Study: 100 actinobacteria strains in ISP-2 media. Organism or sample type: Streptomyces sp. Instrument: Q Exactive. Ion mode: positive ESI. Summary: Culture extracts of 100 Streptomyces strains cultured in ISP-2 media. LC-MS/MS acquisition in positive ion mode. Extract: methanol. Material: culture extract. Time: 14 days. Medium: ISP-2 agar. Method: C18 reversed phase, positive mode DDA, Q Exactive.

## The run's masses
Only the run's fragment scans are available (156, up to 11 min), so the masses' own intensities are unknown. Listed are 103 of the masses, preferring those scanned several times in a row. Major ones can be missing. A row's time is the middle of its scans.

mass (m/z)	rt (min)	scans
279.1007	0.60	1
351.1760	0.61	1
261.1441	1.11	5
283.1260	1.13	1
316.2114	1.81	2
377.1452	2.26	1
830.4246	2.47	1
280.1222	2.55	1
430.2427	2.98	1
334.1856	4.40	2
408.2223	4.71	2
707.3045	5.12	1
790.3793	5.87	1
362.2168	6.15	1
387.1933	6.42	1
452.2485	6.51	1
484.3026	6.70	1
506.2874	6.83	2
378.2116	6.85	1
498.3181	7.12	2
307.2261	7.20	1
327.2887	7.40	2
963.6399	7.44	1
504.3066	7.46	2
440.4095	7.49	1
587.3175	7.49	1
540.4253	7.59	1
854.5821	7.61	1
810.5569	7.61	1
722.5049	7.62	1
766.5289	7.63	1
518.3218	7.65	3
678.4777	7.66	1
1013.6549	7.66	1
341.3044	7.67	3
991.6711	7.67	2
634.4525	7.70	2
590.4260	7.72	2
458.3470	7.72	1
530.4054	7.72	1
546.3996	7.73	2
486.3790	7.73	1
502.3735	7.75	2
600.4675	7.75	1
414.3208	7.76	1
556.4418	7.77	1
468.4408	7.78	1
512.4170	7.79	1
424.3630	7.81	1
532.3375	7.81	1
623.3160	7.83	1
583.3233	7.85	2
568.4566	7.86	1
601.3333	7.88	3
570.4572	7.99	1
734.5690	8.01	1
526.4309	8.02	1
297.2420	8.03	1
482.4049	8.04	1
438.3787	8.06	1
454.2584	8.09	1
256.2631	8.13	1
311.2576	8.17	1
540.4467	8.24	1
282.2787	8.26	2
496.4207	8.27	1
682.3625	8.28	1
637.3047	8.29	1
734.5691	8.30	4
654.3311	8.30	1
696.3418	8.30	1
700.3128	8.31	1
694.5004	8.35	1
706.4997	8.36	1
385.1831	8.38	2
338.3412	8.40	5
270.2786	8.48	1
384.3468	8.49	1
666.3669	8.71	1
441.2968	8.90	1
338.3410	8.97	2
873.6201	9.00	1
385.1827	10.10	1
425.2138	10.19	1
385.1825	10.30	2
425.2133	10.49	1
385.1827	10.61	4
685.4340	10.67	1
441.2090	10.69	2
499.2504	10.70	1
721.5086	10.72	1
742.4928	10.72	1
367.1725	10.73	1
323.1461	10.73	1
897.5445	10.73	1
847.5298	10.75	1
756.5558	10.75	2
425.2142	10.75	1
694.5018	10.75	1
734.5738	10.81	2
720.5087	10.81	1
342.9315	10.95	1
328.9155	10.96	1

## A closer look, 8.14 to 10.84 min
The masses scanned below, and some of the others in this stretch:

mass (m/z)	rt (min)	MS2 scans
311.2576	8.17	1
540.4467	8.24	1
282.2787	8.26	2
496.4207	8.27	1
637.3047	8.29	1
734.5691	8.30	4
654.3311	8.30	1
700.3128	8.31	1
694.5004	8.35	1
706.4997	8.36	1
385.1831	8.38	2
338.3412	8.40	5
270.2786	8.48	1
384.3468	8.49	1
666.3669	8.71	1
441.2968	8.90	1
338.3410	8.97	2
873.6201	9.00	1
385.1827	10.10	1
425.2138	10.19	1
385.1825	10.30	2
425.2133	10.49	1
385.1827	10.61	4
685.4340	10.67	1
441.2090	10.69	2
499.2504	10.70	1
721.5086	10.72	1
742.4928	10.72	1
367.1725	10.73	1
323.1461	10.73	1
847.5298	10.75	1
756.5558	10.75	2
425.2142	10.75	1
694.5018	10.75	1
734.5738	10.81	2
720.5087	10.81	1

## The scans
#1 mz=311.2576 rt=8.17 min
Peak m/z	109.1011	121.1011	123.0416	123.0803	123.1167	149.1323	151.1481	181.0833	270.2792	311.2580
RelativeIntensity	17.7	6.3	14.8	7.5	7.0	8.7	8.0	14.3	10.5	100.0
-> Ion formula probably C19H35O3+.
Structure candidates for C19H34O3 [M+H]+, most likely first:
CC(=O)OC(C)CC1C(C)(O)CCC2C(C)(C)CCCC21C: 0.18
CC(CCC1C(C)(O)CCC2C(C)(C)CCCC21C)OC=O: 0.14
not listed: 0.68
Annotated peaks:
311.2580 precursor
151.1481 C11H19+
149.1323 C11H17+
123.1167 C9H15+
123.0803 C8H11O+
121.1011 C9H13+
109.1011 C8H13+

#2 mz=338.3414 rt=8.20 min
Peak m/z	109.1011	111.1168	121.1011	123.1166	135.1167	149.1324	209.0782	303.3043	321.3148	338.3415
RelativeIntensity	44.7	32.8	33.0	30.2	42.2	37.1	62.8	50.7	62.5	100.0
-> A weak lead: FA 22:1 amide, C22H43NO, [M+H]+.
Annotated peaks:
338.3415 precursor
321.3148 C22H41O+ (NH3 lost)
303.3043 C22H39+ (H2O + NH3 lost)
149.1324 C11H17+
135.1167 C10H15+
123.1166 C9H15+
121.1011 C9H13+
111.1168 C8H15+
109.1011 C8H13+

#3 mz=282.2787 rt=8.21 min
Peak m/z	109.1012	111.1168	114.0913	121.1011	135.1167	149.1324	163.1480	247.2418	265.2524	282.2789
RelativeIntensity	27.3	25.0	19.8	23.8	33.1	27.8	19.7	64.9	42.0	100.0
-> A weak lead: FA 18:1 amide, C18H35NO, [M+H]+.
Annotated peaks:
282.2789 precursor
265.2524 C18H33O+ (NH3 lost)
247.2418 C18H31+ (H2O + NH3 lost)
149.1324 C11H17+
135.1167 C10H15+
121.1011 C9H13+
114.0913 C6H12NO+
111.1168 C8H15+
109.1012 C8H13+

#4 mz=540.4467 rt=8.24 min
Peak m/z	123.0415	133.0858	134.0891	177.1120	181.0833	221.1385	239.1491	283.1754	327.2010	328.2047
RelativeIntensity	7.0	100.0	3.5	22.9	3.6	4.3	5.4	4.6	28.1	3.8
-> Tentatively CCCCCCCCCCCCCCOCCOCCOCCOCCOCCOCCOCCO or a related isomer (C28H58O8, [M+NH4]+). Class: Organooxygen compounds.
Annotated peaks:
327.2010 C14H31O8+
283.1754 C12H27O7+
239.1491 C10H23O6+

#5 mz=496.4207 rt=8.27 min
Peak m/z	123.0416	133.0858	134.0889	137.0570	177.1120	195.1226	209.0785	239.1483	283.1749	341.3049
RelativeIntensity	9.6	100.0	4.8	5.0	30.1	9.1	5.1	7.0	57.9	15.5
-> C26H58NO7+; most likely C26H54O7 as [M+NH4]+. No structure assigned. Class: Organooxygen compounds.
Structure candidates for C26H54O7 [M+NH4]+, most likely first:
3,6,9,12,15,18-Hexaoxadotriacontan-1-ol, CCCCCCCCCCCCCCOCCOCCOCCOCCOCCOCCO: 0.43
CCCCCCCCCCCCC(C)OCCOCCOCCOCCOCCOCCO (in silico): 0.07
not listed: 0.50
Annotated peaks:
283.1749 C12H27O7+
239.1483 C10H23O6+
195.1226 C8H19O5+

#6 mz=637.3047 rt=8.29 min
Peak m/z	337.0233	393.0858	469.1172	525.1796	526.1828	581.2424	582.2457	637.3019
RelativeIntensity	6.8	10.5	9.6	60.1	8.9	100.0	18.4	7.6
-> Ion formula probably C33H51O8P2+.
Structure candidates for C33H50O8P2 [M+H]+, most likely first:
CC(C)(C)c1ccc(OP2(=O)OCC3(CO2)COP(=O)(Oc2ccc(C(C)(C)C)cc2C(C)(C)C)OC3)c(C(C)(C)C)c1: 0.47
not listed: 0.53
Annotated peaks:
637.3019 precursor
581.2424 C29H43O8P2+ (C4H8 lost)
525.1796 C25H35O8P2+
469.1172 C21H27O8P2+
393.0858 C15H23O8P2+
337.0233 C11H15O8P2+

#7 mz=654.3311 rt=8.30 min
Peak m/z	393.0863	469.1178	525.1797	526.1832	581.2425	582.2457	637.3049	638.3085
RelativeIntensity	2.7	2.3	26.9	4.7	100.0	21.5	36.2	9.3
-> Ion formula probably C33H54NO8P2+. The call may need more than this one scan.
Structure candidates for C33H50O8P2 [M+NH4]+, most likely first:
CC(C)(C)c1ccc(OP2(=O)OCC3(CO2)COP(=O)(Oc2ccc(C(C)(C)C)cc2C(C)(C)C)OC3)c(C(C)(C)C)c1: 0.30
not listed: 0.70
Annotated peaks:
637.3049 C33H51O8P2+ (NH3 lost)
581.2425 C29H43O8P2+ (C4H11N lost)
525.1797 C25H35O8P2+

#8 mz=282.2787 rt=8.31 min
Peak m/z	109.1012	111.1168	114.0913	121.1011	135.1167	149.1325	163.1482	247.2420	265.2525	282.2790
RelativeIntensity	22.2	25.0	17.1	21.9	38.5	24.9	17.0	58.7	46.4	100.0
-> A weak lead: FA 18:1 amide, C18H35NO, [M+H]+.
Annotated peaks:
282.2790 precursor
265.2525 C18H33O+ (NH3 lost)
247.2420 C18H31+ (H2O + NH3 lost)
149.1325 C11H17+
135.1167 C10H15+
121.1011 C9H13+
114.0913 C6H12NO+
111.1168 C8H15+
109.1012 C8H13+

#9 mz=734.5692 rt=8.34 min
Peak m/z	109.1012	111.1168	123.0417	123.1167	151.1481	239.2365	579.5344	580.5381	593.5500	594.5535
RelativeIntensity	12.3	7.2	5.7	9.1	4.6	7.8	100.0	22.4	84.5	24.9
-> PE 35:0, C40H80NO8P, [M+H]+; phosphatidylethanolamine by its class-specific fragments.
Annotated peaks:
593.5500 C38H73O4+
579.5344 C37H71O4+
239.2365 C16H31O+
151.1481 C11H19+
123.1167 C9H15+
111.1168 C8H15+
109.1012 C8H13+

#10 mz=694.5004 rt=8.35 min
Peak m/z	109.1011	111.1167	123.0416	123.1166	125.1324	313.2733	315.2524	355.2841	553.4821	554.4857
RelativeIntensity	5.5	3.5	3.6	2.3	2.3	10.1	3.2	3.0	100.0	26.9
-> Composition C36H73NO9P+; not identified further. Class: Glycerophospholipids.
Annotated peaks:
553.4821 C34H65O5+
313.2733 C19H37O3+
109.1011 C8H13+

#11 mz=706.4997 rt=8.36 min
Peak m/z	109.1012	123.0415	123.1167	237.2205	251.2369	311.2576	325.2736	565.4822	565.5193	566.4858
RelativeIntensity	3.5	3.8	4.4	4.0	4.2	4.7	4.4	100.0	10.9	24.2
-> Neutral losses: C2H8NO4P to 565.4822. Tentative formulas, best first: C35H74NNaO9P+, score 0.10. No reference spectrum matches.

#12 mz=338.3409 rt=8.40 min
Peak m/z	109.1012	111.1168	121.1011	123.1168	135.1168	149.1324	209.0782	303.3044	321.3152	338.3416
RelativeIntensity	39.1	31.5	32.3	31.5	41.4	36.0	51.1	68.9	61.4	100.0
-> A weak lead: FA 22:1 amide, C22H43NO, [M+H]+.
Annotated peaks:
338.3416 precursor
321.3152 C22H41O+ (NH3 lost)
303.3044 C22H39+ (H2O + NH3 lost)
149.1324 C11H17+
135.1168 C10H15+
123.1168 C9H15+
121.1011 C9H13+
111.1168 C8H15+
109.1012 C8H13+

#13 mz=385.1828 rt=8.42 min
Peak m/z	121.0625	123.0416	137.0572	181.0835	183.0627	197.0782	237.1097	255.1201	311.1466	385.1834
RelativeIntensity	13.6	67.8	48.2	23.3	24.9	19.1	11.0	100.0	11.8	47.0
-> Ion formula probably C17H30NaO8+.
Annotated peaks:
385.1834 precursor
311.1466 C14H24NaO6+ (C3H6O2 lost)
255.1201 C11H20NaO5+
237.1097 C11H18NaO4+
197.0782 C8H14NaO4+
183.0627 C7H12NaO4+
181.0835 C8H14NaO3+
137.0572 C6H10NaO2+
121.0625 C6H10NaO+

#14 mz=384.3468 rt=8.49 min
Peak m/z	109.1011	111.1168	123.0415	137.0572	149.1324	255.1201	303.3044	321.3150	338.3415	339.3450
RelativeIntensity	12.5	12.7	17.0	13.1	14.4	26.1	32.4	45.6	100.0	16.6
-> C23H46NO3+; most likely C23H45NO3 as [M+H]+. No structure assigned.
Annotated peaks:
338.3415 C22H44NO+ (CH2O2 lost)
321.3150 C22H41O+ (CH5NO2 lost)
303.3044 C22H39+
149.1324 C11H17+
111.1168 C8H15+
109.1011 C8H13+

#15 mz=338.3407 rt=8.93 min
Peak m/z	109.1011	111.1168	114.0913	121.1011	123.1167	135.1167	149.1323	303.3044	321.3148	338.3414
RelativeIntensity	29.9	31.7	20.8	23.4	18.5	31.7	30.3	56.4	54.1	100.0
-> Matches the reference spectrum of FA 22:1 amide: C22H43NO, ion [M+H]+. Double-bond position and branching are not determined. Compound class: fatty acid amide.
Annotated peaks:
338.3414 precursor
321.3148 C22H41O+ (NH3 lost)
303.3044 C22H39+ (H2O + NH3 lost)
149.1323 C11H17+
135.1167 C10H15+
123.1167 C9H15+
121.1011 C9H13+
114.0913 C6H12NO+
111.1168 C8H15+
109.1011 C8H13+

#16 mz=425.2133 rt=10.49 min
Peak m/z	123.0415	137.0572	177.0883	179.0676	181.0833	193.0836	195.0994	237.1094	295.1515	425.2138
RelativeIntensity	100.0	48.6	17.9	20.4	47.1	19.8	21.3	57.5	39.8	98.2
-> C20H34NaO8+; most likely C20H34O8 as [M+Na]+. No structure assigned.
Annotated peaks:
425.2138 precursor
295.1515 C14H24NaO5+
237.1094 C11H18NaO4+
195.0994 C9H16NaO3+
193.0836 C9H14NaO3+
181.0833 C8H14NaO3+
179.0676 C8H12NaO3+
177.0883 C9H14NaO2+
137.0572 C6H10NaO2+

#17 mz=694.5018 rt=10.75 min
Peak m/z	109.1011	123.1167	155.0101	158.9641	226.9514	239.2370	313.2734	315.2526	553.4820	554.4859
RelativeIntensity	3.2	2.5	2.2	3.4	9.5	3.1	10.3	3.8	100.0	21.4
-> Composition C36H73NO9P+; not identified further. Class: Glycerophospholipids.
Annotated peaks:
553.4820 C34H65O5+
313.2734 C19H37O3+

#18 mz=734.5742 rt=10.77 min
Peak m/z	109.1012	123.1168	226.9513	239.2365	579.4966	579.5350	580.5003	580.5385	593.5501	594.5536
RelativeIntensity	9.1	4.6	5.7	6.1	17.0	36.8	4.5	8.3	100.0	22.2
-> Composition C40H81NO8P+; not identified further. Class: Glycerophospholipids.
Annotated peaks:
593.5501 C38H73O4+
579.5350 C37H71O4+
579.4966 C36H67O5+
239.2365 C16H31O+
123.1168 C9H15+
109.1012 C8H13+

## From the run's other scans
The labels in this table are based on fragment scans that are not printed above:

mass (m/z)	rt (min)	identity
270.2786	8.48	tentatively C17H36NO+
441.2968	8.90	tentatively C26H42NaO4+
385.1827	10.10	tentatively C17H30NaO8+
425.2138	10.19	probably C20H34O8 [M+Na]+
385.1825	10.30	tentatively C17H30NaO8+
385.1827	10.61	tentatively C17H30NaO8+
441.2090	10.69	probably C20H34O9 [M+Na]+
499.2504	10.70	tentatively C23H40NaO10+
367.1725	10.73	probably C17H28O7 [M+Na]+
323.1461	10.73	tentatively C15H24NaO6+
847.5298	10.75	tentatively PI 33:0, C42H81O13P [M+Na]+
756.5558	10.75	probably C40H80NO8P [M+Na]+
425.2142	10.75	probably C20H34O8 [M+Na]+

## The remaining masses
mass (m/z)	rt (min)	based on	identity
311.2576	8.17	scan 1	tentatively C19H35O3+
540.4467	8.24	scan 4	tentatively CCCCCCCCCCCCCCOCCOCCOCCOCCOCCOCCOCCO or an isomer, C28H58O8 [M+NH4]+, usually a lab contaminant
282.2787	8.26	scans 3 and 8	tentatively FA 18:1 amide, C18H35NO [M+H]+, usually a lab contaminant
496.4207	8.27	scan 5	probably C26H54O7 [M+NH4]+
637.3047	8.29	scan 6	tentatively C33H51O8P2+
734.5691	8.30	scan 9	PE 35:0, C40H80NO8P [M+H]+
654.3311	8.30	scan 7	tentatively C33H54NO8P2+
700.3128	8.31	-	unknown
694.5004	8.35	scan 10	C36H73NO9P+
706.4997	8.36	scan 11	unknown
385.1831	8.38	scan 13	tentatively C17H30NaO8+
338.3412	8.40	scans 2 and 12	tentatively FA 22:1 amide, C22H43NO [M+H]+, usually a lab contaminant
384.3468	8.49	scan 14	probably C23H45NO3 [M+H]+
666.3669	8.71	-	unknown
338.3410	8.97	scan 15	putatively FA 22:1 amide, C22H43NO [M+H]+, usually a lab contaminant
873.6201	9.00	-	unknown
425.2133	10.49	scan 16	probably C20H34O8 [M+Na]+
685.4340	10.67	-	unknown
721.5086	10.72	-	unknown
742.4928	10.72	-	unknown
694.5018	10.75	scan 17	C36H73NO9P+
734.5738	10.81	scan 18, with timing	probably [M+H]+ of the molecule that gives 756.5558 (C40H80NO8P)
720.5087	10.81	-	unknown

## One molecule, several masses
- At 10.75 min, 2 masses probably come from one molecule, C40H80NO8P: 756.5558 [M+Na]+ and 734.5738 [M+H]+.